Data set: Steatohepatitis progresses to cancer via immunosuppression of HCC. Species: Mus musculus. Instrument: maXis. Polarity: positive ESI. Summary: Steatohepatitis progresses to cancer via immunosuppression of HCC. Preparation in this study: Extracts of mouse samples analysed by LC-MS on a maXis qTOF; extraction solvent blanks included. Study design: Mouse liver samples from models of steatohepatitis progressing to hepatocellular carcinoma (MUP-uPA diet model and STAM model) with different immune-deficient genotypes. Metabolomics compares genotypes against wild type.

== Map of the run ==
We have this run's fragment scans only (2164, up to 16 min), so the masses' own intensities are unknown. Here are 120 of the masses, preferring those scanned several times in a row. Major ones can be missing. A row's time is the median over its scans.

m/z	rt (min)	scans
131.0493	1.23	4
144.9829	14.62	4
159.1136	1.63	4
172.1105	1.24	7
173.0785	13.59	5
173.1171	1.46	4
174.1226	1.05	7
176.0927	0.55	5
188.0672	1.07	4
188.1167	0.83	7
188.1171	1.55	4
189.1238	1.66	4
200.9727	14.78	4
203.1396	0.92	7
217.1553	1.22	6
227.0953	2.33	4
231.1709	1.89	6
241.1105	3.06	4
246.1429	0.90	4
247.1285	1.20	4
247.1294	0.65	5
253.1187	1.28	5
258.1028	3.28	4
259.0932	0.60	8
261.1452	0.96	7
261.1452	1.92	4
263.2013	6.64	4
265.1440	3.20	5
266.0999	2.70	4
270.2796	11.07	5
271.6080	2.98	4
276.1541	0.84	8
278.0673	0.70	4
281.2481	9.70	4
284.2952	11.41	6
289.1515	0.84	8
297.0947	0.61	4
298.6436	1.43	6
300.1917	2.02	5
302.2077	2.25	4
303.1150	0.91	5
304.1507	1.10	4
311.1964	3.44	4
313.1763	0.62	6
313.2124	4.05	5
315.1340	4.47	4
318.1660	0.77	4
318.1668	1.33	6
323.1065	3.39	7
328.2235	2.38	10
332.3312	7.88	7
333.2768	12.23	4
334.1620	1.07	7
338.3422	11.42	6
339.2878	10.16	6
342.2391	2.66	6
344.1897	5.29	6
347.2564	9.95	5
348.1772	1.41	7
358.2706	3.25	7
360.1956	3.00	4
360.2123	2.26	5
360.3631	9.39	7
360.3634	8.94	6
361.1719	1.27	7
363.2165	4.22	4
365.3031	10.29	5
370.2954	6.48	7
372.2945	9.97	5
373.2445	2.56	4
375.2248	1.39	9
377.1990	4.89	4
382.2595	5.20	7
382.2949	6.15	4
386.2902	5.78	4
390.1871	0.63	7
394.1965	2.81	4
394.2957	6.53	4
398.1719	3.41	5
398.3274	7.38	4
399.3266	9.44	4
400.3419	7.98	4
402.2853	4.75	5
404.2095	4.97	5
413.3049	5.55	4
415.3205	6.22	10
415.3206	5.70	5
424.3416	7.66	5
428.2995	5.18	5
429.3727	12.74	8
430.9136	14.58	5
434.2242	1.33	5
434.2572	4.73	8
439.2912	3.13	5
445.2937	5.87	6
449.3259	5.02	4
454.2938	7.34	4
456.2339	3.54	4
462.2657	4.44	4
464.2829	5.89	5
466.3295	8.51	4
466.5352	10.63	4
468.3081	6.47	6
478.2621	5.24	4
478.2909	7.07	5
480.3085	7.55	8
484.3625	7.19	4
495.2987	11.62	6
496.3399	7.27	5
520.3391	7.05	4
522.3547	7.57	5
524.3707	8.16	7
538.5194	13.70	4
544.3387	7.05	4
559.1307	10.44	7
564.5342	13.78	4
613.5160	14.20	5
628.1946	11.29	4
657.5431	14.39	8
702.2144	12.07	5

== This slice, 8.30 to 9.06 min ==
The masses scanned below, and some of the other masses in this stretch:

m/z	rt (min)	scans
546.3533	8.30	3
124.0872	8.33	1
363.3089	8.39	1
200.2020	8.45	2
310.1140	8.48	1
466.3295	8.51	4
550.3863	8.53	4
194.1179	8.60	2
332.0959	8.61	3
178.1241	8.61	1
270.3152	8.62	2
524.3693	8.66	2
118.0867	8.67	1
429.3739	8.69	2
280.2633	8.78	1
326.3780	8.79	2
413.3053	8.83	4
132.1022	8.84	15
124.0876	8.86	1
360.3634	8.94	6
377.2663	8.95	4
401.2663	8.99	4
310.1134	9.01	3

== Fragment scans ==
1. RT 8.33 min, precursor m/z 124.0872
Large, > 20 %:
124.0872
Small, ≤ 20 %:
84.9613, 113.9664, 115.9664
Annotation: Tentative composition C6H10N3+.

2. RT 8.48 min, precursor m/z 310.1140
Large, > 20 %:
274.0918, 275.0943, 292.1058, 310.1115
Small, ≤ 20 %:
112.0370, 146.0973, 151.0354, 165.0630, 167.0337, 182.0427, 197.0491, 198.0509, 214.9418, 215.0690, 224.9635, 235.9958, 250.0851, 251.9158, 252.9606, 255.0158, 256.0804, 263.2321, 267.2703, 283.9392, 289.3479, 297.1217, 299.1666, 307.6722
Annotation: Tentative composition C11H20NO9+.
Candidates for C11H19NO9 [M+H]+, with the chance of each: Aceneuramic acid, CC(=O)NC(C(O)CC(=O)C(=O)O)C(O)C(O)C(O)CO 0.25 | N-acetylneuraminate, CC(=O)NC1C(O)CC(O)(C(=O)O)OC1C(O)C(O)CO 0.10 | CC(=O)NC(C(O)C(O)CO)C1OC(O)(C(=O)O)CC1O 0.07 | none of these 0.58
Fragment ions: m/z 310.1115 C11H20NO9+ (precursor) | m/z 292.1058 C11H18NO8+ (loss of H2O) | m/z 274.0918 C11H16NO7+ (loss of 2 H2O) | m/z 256.0804 C11H14NO6+ (loss of 3 H2O) | m/z 167.0337 C8H7O4+ | m/z 146.0973 C10H12N+

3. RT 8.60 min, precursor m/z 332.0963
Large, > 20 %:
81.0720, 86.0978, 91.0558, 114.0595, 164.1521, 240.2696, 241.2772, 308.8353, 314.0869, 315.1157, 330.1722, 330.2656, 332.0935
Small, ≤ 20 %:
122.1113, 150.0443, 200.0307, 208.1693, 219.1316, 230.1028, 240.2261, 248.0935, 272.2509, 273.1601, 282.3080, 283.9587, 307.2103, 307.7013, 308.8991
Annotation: Composition C11H19NNaO9+; not identified further. Another ion of the same compound would help confirm this.

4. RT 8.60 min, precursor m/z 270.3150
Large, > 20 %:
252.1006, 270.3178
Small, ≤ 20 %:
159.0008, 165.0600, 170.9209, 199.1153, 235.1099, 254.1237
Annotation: Tentative composition C18H40N+.

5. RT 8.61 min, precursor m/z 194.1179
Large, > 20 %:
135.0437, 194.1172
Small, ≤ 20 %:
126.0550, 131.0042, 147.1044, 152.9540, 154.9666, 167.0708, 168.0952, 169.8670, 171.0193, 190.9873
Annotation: Tentative composition C11H16NO2+.

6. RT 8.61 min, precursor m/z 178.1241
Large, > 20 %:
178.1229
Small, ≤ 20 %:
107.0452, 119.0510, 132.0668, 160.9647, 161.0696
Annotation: Composition C11H16NO+; not identified further. This scan alone may not settle the call.

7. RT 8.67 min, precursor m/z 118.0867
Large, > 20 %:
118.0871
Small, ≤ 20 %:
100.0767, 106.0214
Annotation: Tentative composition C5H12NO2+.

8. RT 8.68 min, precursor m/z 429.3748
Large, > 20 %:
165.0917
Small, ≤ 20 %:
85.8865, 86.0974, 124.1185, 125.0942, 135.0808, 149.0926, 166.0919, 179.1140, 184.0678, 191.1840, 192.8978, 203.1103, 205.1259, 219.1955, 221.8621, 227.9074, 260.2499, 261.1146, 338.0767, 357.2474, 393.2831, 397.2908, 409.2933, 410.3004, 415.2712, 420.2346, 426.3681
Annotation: Tentative composition C29H49O2+.
Fragment ions: m/z 165.0917 C10H13O2+ | m/z 135.0808 C9H11O+

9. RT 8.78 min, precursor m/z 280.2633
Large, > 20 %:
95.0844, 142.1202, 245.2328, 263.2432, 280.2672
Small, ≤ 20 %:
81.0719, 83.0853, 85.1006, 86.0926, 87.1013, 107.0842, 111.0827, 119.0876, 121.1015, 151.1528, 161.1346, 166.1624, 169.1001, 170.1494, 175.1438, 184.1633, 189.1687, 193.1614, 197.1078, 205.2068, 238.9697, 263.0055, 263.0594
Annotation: Tentative composition C18H34NO+. Some main peaks are unassigned, so the spectrum may be mixed.

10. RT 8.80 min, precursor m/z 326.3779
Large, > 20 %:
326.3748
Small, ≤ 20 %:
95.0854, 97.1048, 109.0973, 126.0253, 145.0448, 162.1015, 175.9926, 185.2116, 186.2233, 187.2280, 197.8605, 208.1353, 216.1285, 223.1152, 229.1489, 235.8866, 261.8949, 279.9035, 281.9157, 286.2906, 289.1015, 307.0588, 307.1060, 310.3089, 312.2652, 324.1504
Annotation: Tentative composition C22H48N+.

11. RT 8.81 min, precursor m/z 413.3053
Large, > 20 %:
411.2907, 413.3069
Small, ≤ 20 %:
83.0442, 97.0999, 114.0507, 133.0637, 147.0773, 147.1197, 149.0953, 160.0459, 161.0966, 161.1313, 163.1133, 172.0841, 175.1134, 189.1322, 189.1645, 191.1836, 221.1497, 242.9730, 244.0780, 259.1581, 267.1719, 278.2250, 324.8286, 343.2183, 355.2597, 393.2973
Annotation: Tentative composition C27H41O3+. This scan alone may not settle the call.

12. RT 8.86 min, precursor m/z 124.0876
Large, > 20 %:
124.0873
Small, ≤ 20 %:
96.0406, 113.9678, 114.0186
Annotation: Tentative composition C6H10N3+. This scan alone may not settle the call.

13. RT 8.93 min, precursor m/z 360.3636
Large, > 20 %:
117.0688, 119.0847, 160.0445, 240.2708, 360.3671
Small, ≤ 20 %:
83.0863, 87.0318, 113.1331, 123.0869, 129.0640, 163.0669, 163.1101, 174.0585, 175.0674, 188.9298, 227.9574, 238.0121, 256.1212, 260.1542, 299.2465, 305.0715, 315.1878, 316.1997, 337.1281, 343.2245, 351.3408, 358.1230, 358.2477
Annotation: Tentative composition C25H46N+. This scan alone may not settle the call. Some main peaks are unassigned, so the spectrum may be mixed.

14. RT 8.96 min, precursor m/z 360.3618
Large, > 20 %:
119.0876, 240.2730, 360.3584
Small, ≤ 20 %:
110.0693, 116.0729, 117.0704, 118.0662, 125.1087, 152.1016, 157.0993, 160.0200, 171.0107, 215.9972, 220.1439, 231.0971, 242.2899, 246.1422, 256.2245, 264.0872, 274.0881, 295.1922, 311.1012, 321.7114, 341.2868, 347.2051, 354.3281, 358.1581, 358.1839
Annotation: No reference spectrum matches. No confident formula. By mass alone: 125.1087 C7H13N2+, 117.0704 C9H9+.

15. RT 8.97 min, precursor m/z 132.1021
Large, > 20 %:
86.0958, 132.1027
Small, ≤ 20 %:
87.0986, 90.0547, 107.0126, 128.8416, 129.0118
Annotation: [M+H]+ of C6H13NO2; a weak lead is Leucine, CC(C)CC(N)C(=O)O or something close to it. Likely class: Carboxylic acids and derivatives. This scan alone may not settle the call.
Fragment ions: m/z 132.1027 C6H14NO2+ (precursor) | m/z 90.0547 C3H8NO2+ (loss of C3H6) | m/z 86.0958 C5H12N+ (loss of CH2O2)

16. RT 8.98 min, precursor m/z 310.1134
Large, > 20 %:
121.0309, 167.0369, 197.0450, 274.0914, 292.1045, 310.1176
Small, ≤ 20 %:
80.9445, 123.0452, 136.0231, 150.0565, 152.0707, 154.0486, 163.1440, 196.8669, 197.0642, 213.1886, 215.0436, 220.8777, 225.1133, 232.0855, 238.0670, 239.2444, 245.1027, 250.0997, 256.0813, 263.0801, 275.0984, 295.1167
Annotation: [M+H]+ of C11H19NO9; a weak lead is N-acetylneuraminate, CC(=O)NC1C(O)CC(O)(C(=O)O)OC1C(O)C(O)CO or something close to it.
Candidates for C11H19NO9 [M+H]+, with the chance of each: N-acetylneuraminate, CC(=O)NC1C(O)CC(O)(C(=O)O)OC1C(O)C(O)CO 0.34 | CC(=O)NC(C(O)C(O)CO)C1OC(O)(C(=O)O)CC1O 0.14 | CC(=O)NC1C(O)CC2(OC1C(O)C(O)CO)OC2(O)O 0.08 | Aceneuramic acid, CC(=O)NC(C(O)CC(=O)C(=O)O)C(O)C(O)C(O)CO 0.08 | CC(=O)NC1C(O)CC(O)(C(=O)O)OC(C(O)CO)C1O 0.04 | none of these 0.32
Fragment ions: m/z 292.1045 C11H18NO8+ (loss of H2O) | m/z 274.0914 C11H16NO7+ (loss of 2 H2O) | m/z 256.0813 C11H14NO6+ (loss of 3 H2O) | m/z 197.0642 C6H13O7+ | m/z 197.0450 C9H9O5+ | m/z 154.0486 C7H8NO3+ | m/z 152.0707 C8H10NO2+ | m/z 150.0565 C8H8NO2+ | m/z 136.0231 C3H6NO5+ | m/z 123.0452 C7H7O2+

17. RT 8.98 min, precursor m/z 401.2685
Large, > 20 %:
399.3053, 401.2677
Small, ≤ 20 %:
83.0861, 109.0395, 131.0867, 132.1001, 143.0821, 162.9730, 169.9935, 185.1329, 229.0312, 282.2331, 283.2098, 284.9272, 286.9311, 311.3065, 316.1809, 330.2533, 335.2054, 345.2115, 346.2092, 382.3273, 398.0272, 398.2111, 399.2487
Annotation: Tentative composition C23H38NaO4+. This scan alone may not settle the call.

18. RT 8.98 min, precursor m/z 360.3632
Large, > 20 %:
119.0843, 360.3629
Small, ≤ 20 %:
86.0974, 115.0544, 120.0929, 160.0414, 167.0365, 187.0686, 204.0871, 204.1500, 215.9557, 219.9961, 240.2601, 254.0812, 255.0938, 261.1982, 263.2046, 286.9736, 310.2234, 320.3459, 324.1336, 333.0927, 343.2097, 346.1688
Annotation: Tentative composition C25H46N+.

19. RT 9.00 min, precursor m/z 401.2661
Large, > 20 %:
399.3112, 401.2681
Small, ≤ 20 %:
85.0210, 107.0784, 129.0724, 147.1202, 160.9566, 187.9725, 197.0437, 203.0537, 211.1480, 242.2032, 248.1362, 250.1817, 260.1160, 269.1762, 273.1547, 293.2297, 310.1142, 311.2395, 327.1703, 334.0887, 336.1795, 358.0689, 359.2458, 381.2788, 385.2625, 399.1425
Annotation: Tentative composition C23H38NaO4+. This scan alone may not settle the call.

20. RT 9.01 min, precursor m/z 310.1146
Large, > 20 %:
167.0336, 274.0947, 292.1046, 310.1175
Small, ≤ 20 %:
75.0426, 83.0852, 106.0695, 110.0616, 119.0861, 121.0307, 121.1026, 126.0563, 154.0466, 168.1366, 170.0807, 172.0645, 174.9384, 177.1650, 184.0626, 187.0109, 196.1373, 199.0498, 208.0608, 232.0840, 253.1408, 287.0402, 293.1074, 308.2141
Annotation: C11H20NO9+; most likely C11H19NO9 as [M+H]+. No structure assigned.
Candidates for C11H19NO9 [M+H]+, with the chance of each: CC(=O)NC1C(O)CC2(OC1C(O)C(O)CO)OC2(O)O 0.20 | N-acetylneuraminate, CC(=O)NC1C(O)CC(O)(C(=O)O)OC1C(O)C(O)CO 0.14 | CC(=O)NC(C(O)C(O)CO)C1OC(O)(C(=O)O)CC1O 0.08 | none of these 0.58
Fragment ions: m/z 310.1175 C11H20NO9+ (precursor) | m/z 292.1046 C11H18NO8+ (loss of H2O) | m/z 274.0947 C11H16NO7+ (loss of 2 H2O) | m/z 232.0840 C9H14NO6+ (loss of C2H6O3) | m/z 208.0608 C10H10NO4+ | m/z 184.0626 C8H10NO4+ | m/z 170.0807 C8H12NO3+ | m/z 167.0336 C8H7O4+ | m/z 126.0563 C6H8NO2+ | m/z 121.1026 C9H13+ | m/z 119.0861 C9H11+ | m/z 110.0616 C6H8NO+ | m/z 83.0852 C6H11+ | m/z 75.0426 C3H7O2+

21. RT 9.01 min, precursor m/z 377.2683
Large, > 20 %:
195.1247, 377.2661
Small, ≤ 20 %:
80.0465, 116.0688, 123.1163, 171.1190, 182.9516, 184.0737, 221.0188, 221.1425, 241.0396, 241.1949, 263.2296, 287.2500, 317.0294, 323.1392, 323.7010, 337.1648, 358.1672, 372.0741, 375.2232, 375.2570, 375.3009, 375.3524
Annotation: Tentative composition C23H37O4+. This scan alone may not settle the call.

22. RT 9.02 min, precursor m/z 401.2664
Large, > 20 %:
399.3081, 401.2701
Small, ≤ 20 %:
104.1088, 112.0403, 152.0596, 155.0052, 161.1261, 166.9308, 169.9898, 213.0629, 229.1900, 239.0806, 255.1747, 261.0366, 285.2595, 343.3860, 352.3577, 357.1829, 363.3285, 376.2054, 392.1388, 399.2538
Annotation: Tentative composition C23H38NaO4+. This scan alone may not settle the call.

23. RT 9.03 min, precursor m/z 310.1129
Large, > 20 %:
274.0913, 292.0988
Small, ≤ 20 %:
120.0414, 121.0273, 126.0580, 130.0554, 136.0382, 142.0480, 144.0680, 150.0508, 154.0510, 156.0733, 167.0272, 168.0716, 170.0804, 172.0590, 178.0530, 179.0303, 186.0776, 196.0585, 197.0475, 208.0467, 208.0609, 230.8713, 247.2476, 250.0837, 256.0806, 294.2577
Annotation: C11H20NO9+; most likely C11H19NO9 as [M+H]+. No structure assigned.
Candidates for C11H19NO9 [M+H]+, with the chance of each: N-acetylneuraminate, CC(=O)NC1C(O)CC(O)(C(=O)O)OC1C(O)C(O)CO 0.34 | Aceneuramic acid, CC(=O)NC(C(O)CC(=O)C(=O)O)C(O)C(O)C(O)CO 0.11 | CC(=O)NC(C(O)C(O)CO)C1OC(O)(C(=O)O)CC1O 0.09 | CC(=O)NC1C(O)CC2(OC1C(O)C(O)CO)OC2(O)O 0.06 | CC(=O)NC1C(O)CC(O)(C(=O)O)OC(C(O)CO)C1O 0.05 | none of these 0.35
Fragment ions: m/z 274.0913 C11H16NO7+ (loss of 2 H2O) | m/z 256.0806 C11H14NO6+ (loss of 3 H2O) | m/z 208.0609 C10H10NO4+ | m/z 208.0467 C6H10NO7+ | m/z 186.0776 C8H12NO4+ | m/z 172.0590 C7H10NO4+ | m/z 170.0804 C8H12NO3+ | m/z 154.0510 C7H8NO3+ | m/z 136.0382 C7H6NO2+ | m/z 121.0273 C7H5O2+

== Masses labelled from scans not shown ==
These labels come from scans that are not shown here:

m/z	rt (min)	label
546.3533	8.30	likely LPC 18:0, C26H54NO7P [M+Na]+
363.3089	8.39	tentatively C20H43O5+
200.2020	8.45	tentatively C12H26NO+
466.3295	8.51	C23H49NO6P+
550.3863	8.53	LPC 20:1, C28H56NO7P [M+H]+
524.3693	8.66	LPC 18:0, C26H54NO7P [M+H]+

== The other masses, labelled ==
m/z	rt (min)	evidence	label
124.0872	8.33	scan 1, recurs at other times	tentatively C6H10N3+ (perhaps background, or a peak's tail)
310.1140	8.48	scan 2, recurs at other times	tentatively C11H20NO9+ (perhaps background, or a peak's tail)
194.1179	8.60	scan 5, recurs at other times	tentatively C11H16NO2+ (perhaps background, or a peak's tail)
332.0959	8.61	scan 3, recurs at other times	probably C11H19NNaO9+ (perhaps background, or a peak's tail)
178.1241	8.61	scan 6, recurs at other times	probably C11H16NO+ (perhaps background, or a peak's tail)
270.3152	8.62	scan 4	tentatively C18H40N+
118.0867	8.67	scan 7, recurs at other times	tentatively C5H12NO2+ (perhaps background, or a peak's tail)
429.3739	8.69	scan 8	tentatively C29H49O2+
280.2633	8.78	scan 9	tentatively C18H34NO+ (the spectrum may be mixed)
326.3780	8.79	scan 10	tentatively C22H48N+
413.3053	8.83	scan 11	tentatively C27H41O3+
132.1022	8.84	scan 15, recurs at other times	tentatively Leucine or an isomer, C6H13NO2 [M+H]+ (perhaps background, or a peak's tail)
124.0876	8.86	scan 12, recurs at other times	tentatively C6H10N3+ (perhaps background, or a peak's tail)
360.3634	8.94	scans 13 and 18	tentatively C25H46N+ (the spectrum may be mixed)
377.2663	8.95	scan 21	tentatively C23H37O4+
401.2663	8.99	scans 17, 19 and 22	tentatively C23H38NaO4+
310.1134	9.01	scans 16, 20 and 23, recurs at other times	tentatively N-acetylneuraminate or an isomer, C11H19NO9 [M+H]+ (perhaps background, or a peak's tail)